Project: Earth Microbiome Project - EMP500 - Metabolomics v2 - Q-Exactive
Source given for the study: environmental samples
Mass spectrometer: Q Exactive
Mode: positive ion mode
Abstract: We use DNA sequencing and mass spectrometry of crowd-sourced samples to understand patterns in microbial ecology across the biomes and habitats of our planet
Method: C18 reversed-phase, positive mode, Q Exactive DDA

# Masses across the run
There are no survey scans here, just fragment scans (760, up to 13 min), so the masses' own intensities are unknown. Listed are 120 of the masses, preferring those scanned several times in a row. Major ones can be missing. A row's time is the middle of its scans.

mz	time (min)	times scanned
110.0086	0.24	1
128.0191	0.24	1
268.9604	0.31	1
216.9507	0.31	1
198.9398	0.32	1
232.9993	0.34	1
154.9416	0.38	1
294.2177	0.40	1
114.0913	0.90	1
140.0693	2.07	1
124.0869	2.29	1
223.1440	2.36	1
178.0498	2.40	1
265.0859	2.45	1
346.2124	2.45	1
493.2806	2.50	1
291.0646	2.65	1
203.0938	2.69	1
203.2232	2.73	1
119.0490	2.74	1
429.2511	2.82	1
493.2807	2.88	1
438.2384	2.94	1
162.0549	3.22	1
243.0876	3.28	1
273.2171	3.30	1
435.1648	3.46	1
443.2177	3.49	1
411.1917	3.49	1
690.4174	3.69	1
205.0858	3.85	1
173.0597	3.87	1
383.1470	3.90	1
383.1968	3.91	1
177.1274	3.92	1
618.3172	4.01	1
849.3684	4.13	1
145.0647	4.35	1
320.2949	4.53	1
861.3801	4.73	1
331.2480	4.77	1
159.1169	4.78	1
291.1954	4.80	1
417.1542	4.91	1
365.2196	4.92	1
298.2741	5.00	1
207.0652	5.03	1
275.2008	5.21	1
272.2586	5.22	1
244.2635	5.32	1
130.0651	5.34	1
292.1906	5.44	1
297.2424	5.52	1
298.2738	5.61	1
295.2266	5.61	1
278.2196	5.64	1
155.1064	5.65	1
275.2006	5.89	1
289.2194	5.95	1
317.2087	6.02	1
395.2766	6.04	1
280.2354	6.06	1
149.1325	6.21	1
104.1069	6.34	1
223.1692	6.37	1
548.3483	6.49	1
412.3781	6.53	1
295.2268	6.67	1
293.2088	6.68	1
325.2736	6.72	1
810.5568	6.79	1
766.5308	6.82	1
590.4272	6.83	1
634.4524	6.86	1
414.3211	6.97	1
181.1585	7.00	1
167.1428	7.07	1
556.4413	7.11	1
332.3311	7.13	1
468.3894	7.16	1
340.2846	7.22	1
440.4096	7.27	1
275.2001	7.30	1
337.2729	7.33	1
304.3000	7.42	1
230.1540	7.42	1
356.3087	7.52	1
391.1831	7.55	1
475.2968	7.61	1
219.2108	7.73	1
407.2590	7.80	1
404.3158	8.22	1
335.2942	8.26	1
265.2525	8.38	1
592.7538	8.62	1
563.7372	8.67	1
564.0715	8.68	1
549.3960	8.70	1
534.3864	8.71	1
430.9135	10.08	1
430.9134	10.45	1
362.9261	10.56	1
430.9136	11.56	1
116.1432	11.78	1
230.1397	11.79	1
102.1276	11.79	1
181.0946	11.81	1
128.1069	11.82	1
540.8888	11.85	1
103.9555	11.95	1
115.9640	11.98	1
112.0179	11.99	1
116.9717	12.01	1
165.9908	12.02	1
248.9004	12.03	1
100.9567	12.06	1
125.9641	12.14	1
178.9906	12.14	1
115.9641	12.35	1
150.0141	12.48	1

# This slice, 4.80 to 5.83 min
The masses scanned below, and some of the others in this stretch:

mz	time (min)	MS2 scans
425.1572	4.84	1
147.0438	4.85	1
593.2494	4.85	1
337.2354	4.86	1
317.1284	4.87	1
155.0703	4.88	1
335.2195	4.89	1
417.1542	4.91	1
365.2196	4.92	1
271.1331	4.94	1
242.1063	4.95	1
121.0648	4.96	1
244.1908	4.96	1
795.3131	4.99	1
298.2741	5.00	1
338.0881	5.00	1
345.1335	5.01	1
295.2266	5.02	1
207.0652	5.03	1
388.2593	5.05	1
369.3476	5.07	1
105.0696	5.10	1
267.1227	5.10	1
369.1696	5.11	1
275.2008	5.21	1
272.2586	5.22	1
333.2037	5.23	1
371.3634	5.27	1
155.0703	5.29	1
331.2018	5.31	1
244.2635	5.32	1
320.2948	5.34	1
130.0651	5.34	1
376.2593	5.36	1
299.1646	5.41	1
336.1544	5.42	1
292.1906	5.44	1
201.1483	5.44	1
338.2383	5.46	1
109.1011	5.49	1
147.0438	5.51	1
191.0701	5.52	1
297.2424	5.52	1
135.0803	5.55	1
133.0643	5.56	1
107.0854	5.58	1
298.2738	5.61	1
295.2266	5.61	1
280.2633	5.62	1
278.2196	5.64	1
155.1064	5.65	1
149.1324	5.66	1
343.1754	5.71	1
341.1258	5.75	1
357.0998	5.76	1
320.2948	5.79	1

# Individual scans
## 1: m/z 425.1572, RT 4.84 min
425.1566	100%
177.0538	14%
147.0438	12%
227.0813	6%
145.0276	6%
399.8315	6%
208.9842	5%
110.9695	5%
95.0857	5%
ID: Best ion formula, uncertain: C22H26NaO7+.
Peak formulas, by exact mass:
- 425.1566 C22H26NaO7+ (precursor)
- 177.0538 C10H9O3+
- 147.0438 C9H7O2+
- 145.0276 C9H5O2+
- 110.9695 C2NaO4+
- 95.0857 C7H11+

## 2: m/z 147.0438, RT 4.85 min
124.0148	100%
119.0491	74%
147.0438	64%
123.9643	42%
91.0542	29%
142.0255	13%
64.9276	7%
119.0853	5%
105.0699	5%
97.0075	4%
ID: Composition C9H7O2+; not identified further.

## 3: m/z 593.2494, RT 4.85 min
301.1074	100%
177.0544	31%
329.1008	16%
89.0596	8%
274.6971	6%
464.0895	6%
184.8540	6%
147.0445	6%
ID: Likely formula C32H36N2O9 ([M+H]+, ion C32H37N2O9+). Likely class: Stilbenes.
Peak formulas, by exact mass:
- 329.1008 C18H17O6+
- 301.1074 C17H17O5+
- 177.0544 C10H9O3+
- 147.0445 C9H7O2+
Ranked candidates for C32H36N2O9 [M+H]+:
- COc1cc(C=CC(=O)NCCCCNC(=O)C(=Cc2ccc(O)c(OC)c2)c2cc(OC)c(O)c(OC)c2)ccc1O (in silico) 20%
- not listed 80%

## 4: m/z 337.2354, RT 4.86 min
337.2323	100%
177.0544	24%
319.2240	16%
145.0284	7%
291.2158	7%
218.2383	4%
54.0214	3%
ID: Ranked ion formulas (unconfirmed): C18H34NaO4+, score 0.15. Neutral losses: H2O to 319.2240.

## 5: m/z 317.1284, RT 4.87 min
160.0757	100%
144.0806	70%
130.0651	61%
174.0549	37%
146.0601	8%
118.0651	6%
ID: Likely formula C20H16N2O2 ([M+H]+, ion C20H17N2O2+).
Peak formulas, by exact mass:
- 174.0549 C10H8NO2+ loss of C10H9N
- 160.0757 C10H10NO+ loss of C10H7NO
- 146.0601 C9H8NO+ loss of C11H9NO
- 144.0806 C10H10N+ loss of C10H7NO2
- 130.0651 C9H8N+ loss of C11H9NO2
- 118.0651 C8H8N+ loss of C12H9NO2
Ranked candidates for C20H16N2O2 [M+H]+:
- O=C(Cc1c[nH]c2ccccc12)OCc1ccc2ccccc2n1 (in silico) 10%
- 2-(1H-indol-3-yl)ethyl quinoline-4-carboxylate, O=C(OCCc1c[nH]c2ccccc12)c1ccnc2ccccc12 6%
- O=C(Cc1c[nH]c2ccccc12)OCc1cccc2cccnc12 (in silico) 3%
- not listed 81%

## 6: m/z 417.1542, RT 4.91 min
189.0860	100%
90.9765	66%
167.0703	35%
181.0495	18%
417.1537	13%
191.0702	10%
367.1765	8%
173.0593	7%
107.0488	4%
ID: Best ion formula, uncertain: C22H25O8+. This spectrum alone may not be enough to confirm it. Much of the strong signal is not assigned to this ion.

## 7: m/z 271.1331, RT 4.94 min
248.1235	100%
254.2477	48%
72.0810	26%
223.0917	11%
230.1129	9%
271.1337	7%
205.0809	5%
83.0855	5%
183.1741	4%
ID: Best ion formula, uncertain: C17H19O3+. This scan alone may not settle the call. Much of the strong signal is not assigned to this ion.

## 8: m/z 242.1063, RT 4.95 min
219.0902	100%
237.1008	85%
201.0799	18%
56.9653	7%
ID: Likely metal adduct ion.

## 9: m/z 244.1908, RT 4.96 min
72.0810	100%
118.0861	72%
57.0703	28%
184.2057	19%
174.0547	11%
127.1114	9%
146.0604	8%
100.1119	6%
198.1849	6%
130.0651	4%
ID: Likely formula C13H25NO3 ([M+H]+, ion C13H26NO3+). Likely class: Carboxylic acids and derivatives.
Peak formulas, by exact mass:
- 198.1849 C12H24NO+ loss of CH2O2
- 127.1114 C8H15O+ loss of C5H11NO2
- 118.0861 C5H12NO2+ loss of C8H14O
- 100.1119 C6H14N+ loss of C7H12O3
- 72.0810 C4H10N+ loss of C9H16O3
- 57.0703 C4H9+ loss of C9H17NO3
Ranked candidates for C13H25NO3 [M+H]+:
- 2-(octanoylamino)pentanoic acid, CCCCCCCC(=O)NC(CCC)C(=O)O 43%
- Val-C8:0, CCCCCCCC(=O)NC(C(=O)O)C(C)C 11%
- not listed 46%

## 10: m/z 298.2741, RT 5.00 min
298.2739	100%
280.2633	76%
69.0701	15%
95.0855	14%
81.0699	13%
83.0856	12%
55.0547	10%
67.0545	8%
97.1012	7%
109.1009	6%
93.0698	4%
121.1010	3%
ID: Composition C18H36NO2+; not identified further.
Peak formulas, by exact mass:
- 298.2739 C18H36NO2+ (precursor)
- 280.2633 C18H34NO+ loss of H2O
- 121.1010 C9H13+
- 109.1009 C8H13+ loss of C10H23NO2
- 97.1012 C7H13+
- 95.0855 C7H11+
- 93.0698 C7H9+
- 83.0856 C6H11+
- 81.0699 C6H9+
- 69.0701 C5H9+
- 67.0545 C5H7+
- 55.0547 C4H7+

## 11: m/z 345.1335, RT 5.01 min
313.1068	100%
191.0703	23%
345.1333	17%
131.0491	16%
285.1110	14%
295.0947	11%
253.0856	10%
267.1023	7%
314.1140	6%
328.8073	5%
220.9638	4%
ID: Composition C19H21O6+; not identified further.
Peak formulas, by exact mass:
- 345.1333 C19H21O6+ (precursor)
- 313.1068 C18H17O5+ loss of CH4O
- 267.1023 C17H15O3+ loss of C2H6O3
- 253.0856 C16H13O3+ loss of C3H8O3
- 191.0703 C11H11O3+ loss of C8H10O3
- 131.0491 C9H7O+

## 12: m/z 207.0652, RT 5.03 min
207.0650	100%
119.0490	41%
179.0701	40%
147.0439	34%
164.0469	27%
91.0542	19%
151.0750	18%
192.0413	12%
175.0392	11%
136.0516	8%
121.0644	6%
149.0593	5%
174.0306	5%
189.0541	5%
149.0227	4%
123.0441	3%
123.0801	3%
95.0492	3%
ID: Composition C11H11O4+; not identified further.
Peak formulas, by exact mass:
- 207.0650 C11H11O4+ (precursor)
- 192.0413 C10H8O4+•
- 189.0541 C11H9O3+ loss of H2O
- 179.0701 C10H11O3+ loss of CO
- 175.0392 C10H7O3+ loss of CH4O
- 174.0306 C10H6O3+•
- 164.0469 C9H8O3+•
- 151.0750 C9H11O2+ loss of C2O2
- 149.0593 C9H9O2+ loss of C2H2O2
- 149.0227 C8H5O3+ loss of C3H6O
- 147.0439 C9H7O2+ loss of C2H4O2
- 136.0516 C8H8O2+•
- 123.0801 C8H11O+ loss of C3O3
- 123.0441 C7H7O2+ loss of C4H4O2
- 121.0644 C8H9O+ loss of C3H2O3
- 119.0490 C8H7O+ loss of C3H4O3
- 95.0492 C6H7O+ loss of C5H4O3
- 91.0542 C7H7+ loss of C4H4O4

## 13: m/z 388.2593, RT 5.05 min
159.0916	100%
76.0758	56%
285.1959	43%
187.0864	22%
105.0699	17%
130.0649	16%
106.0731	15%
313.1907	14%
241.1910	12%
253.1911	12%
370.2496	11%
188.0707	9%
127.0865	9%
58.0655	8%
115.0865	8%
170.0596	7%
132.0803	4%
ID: Likely formula C22H33N3O3 ([M+H]+, ion C22H34N3O3+). Likely class: Carboxylic acids and derivatives.
Peak formulas, by exact mass:
- 370.2496 C22H32N3O2+ loss of H2O
- 313.1907 C19H25N2O2+ loss of C3H9NO
- 285.1959 C18H25N2O+ loss of C4H9NO2
- 253.1911 C14H25N2O2+ loss of C8H9NO
- 241.1910 C13H25N2O2+ loss of C9H9NO
- 188.0707 C11H10NO2+
- 187.0864 C11H11N2O+
- 170.0596 C11H8NO+
- 159.0916 C10H11N2+
- 132.0803 C9H10N+
- 130.0649 C9H8N+
- 127.0865 C6H11N2O+
- 115.0865 C5H11N2O+
- 105.0699 C8H9+
- 76.0758 C3H10NO+
- 58.0655 C3H8N+

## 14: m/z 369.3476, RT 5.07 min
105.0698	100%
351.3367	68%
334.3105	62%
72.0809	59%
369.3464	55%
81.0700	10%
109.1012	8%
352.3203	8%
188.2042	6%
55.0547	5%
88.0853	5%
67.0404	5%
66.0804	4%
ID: Tentatively the lipid FA 18:1;O amide of putrescine (C22H44N2O2, [M+H]+).
Peak formulas, by exact mass:
- 369.3464 C22H45N2O2+ (precursor)
- 352.3203 C22H42NO2+ loss of NH3
- 351.3367 C22H43N2O+ loss of H2O
- 334.3105 C22H40NO+ loss of H2O + NH3
- 109.1012 C8H13+
- 105.0698 C8H9+
- 81.0700 C6H9+
- 72.0809 C4H10N+
- 55.0547 C4H7+

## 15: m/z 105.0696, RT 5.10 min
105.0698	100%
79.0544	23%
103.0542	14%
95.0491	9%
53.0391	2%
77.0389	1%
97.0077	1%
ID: Composition C8H9+; not identified further.
Peak formulas, by exact mass:
- 105.0698 C8H9+ (precursor)
- 79.0544 C6H7+ loss of C2H2
- 77.0389 C6H5+ loss of C2H4
- 53.0391 C4H5+ loss of C4H4

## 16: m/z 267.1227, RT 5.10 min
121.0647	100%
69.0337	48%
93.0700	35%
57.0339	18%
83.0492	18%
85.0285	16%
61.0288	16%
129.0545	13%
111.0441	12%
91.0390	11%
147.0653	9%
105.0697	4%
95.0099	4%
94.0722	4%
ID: Composition C14H19O5+; not identified further.
Peak formulas, by exact mass:
- 147.0653 C6H11O4+ loss of C8H8O
- 129.0545 C6H9O3+ loss of C8H10O2
- 121.0647 C8H9O+ loss of C6H10O4
- 111.0441 C6H7O2+ loss of C8H12O3
- 105.0697 C8H9+ loss of C6H10O5
- 93.0700 C7H9+ loss of C7H10O5
- 91.0390 C3H7O3+ loss of C11H12O2
- 85.0285 C4H5O2+ loss of C10H14O3
- 83.0492 C5H7O+ loss of C9H12O4
- 69.0337 C4H5O+ loss of C10H14O4
- 61.0288 C2H5O2+
- 57.0339 C3H5O+

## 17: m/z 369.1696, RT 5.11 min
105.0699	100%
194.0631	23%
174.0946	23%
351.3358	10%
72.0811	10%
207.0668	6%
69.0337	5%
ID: Tentatively eudesmin, COc1ccc(C2OCC3C(c4ccc(OC)c(OC)c4)OCC23)cc1OC (C22H26O6, [M+H-H2O]+). This scan alone may not settle the call.
Peak formulas, by exact mass:
- 105.0699 C8H9+
- 69.0337 C4H5O+
Ranked candidates for C22H26O6 [M+H-H2O]+:
- eudesmin, COc1ccc(C2OCC3C(c4ccc(OC)c(OC)c4)OCC23)cc1OC 51%
- not listed 49%

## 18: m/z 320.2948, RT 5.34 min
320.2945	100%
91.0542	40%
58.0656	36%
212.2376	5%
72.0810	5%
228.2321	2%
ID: Likely formula C21H38NO ([M]+, ion C21H38NO+). Likely class: Benzene and substituted derivatives.
Peak formulas, by exact mass:
- 320.2945 C21H38NO+ (precursor)
- 228.2321 C14H30NO+ loss of C7H8
- 212.2376 C14H30N+ loss of C7H8O
- 91.0542 C7H7+
- 72.0810 C4H10N+
- 58.0656 C3H8N+

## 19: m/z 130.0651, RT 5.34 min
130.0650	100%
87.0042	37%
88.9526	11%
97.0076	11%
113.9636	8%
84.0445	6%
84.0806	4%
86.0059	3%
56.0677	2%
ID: Not annotated.

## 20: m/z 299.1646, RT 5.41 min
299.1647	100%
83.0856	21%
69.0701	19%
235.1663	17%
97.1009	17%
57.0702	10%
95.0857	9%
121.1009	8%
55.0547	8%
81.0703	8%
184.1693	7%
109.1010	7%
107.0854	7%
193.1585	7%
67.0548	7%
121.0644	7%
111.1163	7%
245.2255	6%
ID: Best ion formula, uncertain: C19H23O3+. This scan alone may not settle the call.
Peak formulas, by exact mass:
- 299.1647 C19H23O3+ (precursor)
- 121.1009 C9H13+ loss of C10H10O3
- 121.0644 C8H9O+ loss of C11H14O2
- 111.1163 C8H15+ loss of C11H8O3
- 109.1010 C8H13+ loss of C11H10O3
- 107.0854 C8H11+ loss of C11H12O3
- 97.1009 C7H13+
- 95.0857 C7H11+
- 83.0856 C6H11+
- 81.0703 C6H9+
- 69.0701 C5H9+
- 67.0548 C5H7+
- 57.0702 C4H9+
- 55.0547 C4H7+

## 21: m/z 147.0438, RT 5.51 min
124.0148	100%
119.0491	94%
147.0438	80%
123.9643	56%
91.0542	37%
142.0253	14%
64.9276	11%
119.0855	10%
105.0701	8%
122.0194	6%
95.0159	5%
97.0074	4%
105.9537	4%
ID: Composition C9H7O2+; not identified further.

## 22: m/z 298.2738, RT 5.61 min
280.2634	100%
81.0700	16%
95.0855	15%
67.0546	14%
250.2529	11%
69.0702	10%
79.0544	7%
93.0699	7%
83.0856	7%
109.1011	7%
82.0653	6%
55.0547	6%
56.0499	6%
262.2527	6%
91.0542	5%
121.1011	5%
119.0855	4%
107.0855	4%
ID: Tentatively the lipid SPB 18:2;O2 (C18H35NO2, [M+H]+).
Peak formulas, by exact mass:
- 280.2634 C18H34NO+ loss of H2O
- 262.2527 C18H32N+ loss of 2 H2O
- 250.2529 C17H32N+ loss of CH4O2
- 121.1011 C9H13+
- 119.0855 C9H11+
- 109.1011 C8H13+ loss of C10H23NO2
- 107.0855 C8H11+
- 95.0855 C7H11+
- 93.0699 C7H9+
- 91.0542 C7H7+
- 83.0856 C6H11+
- 82.0653 C5H8N+
- 81.0700 C6H9+
- 79.0544 C6H7+
- 69.0702 C5H9+
- 67.0546 C5H7+
- 56.0499 C3H6N+
- 55.0547 C4H7+

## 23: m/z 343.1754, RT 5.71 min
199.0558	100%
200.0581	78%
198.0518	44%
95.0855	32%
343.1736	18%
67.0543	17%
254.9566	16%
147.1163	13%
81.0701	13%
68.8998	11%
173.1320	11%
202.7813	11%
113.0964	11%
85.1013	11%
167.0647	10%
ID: By mass alone: 173.1320 C13H17+, 113.0964 C7H13O+, 95.0855 C7H11+, 85.1013 C6H13+, 81.0701 C6H9+, 67.0543 C5H7+.

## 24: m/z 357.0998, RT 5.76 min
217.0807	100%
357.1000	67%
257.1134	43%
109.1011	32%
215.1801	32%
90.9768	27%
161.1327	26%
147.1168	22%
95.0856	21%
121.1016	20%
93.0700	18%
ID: By mass alone: 161.1327 C12H17+, 147.1168 C11H15+, 121.1016 C9H13+, 109.1011 C8H13+, 95.0856 C7H11+, 93.0700 C7H9+.

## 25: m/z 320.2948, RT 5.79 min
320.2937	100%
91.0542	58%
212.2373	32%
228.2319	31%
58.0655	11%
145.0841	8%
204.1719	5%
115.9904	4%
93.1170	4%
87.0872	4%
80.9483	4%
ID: Likely formula C21H38NO ([M]+, ion C21H38NO+). Likely class: Benzene and substituted derivatives.
Peak formulas, by exact mass:
- 320.2937 C21H38NO+ (precursor)
- 228.2319 C14H30NO+ loss of C7H8
- 212.2373 C14H30N+ loss of C7H8O
- 91.0542 C7H7+
- 58.0655 C3H8N+

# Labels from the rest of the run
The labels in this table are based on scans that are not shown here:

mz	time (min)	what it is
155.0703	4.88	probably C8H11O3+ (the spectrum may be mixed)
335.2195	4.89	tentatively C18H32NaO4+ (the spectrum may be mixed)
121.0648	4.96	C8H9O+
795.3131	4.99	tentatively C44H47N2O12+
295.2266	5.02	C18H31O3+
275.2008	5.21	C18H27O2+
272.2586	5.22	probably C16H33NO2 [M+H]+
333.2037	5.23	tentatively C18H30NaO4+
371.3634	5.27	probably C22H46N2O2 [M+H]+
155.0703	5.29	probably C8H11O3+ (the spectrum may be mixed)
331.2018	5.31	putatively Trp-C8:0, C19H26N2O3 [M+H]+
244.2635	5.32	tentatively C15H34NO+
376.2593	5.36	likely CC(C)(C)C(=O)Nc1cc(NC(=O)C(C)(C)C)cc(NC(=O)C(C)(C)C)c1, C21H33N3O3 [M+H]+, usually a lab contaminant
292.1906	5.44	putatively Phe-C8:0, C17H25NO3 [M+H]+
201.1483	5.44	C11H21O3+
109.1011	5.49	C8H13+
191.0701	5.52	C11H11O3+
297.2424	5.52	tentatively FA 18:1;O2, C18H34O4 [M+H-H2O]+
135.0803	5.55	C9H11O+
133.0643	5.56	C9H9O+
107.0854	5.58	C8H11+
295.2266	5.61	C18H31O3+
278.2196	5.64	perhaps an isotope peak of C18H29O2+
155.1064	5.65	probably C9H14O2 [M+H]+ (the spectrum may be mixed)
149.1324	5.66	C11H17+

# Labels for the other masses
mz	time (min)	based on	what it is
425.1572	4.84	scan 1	tentatively C22H26NaO7+
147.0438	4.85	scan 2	probably C9H7O2+
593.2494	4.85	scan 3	probably C32H36N2O9 [M+H]+
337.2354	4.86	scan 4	unknown
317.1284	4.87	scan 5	probably C20H16N2O2 [M+H]+
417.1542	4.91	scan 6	tentatively C22H25O8+ (the spectrum may be mixed)
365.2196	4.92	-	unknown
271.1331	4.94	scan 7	tentatively C17H19O3+ (the spectrum may be mixed)
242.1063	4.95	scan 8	probably a metal adduct ion
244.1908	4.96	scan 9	probably C13H25NO3 [M+H]+
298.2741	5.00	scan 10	C18H36NO2+
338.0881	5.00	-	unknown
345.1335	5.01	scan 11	C19H21O6+
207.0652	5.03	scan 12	C11H11O4+
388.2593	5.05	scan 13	probably C22H33N3O3 [M+H]+
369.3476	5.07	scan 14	tentatively FA 18:1;O amide of putrescine, C22H44N2O2 [M+H]+
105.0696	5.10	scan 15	C8H9+
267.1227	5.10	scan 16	C14H19O5+
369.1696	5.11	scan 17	tentatively eudesmin, C22H26O6 [M+H-H2O]+
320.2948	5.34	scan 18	probably C21H38NO [M]+
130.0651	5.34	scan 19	unknown
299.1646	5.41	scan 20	tentatively C19H23O3+
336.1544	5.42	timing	probably [M+2Na-H]+ of the molecule that gives 292.1906 (putatively Phe-C8:0)
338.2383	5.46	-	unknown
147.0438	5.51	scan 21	probably C9H7O2+
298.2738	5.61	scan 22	tentatively SPB 18:2;O2, C18H35NO2 [M+H]+
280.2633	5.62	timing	probably [M+H-H2O]+ of the molecule that gives 298.2738 (tentatively SPB 18:2;O2)
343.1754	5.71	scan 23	unknown
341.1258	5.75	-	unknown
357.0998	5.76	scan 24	unknown
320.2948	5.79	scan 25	probably C21H38NO [M]+

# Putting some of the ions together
- At 5.44 min, 2 masses probably come from one molecule, putatively Phe-C8:0 (C17H25NO3): 292.1906 [M+H]+ and 336.1544 [M+2Na-H]+.
- At 5.61 min, 2 masses probably come from one molecule, tentatively SPB 18:2;O2 (C18H35NO2): 298.2738 [M+H]+ and 280.2633 [M+H-H2O]+.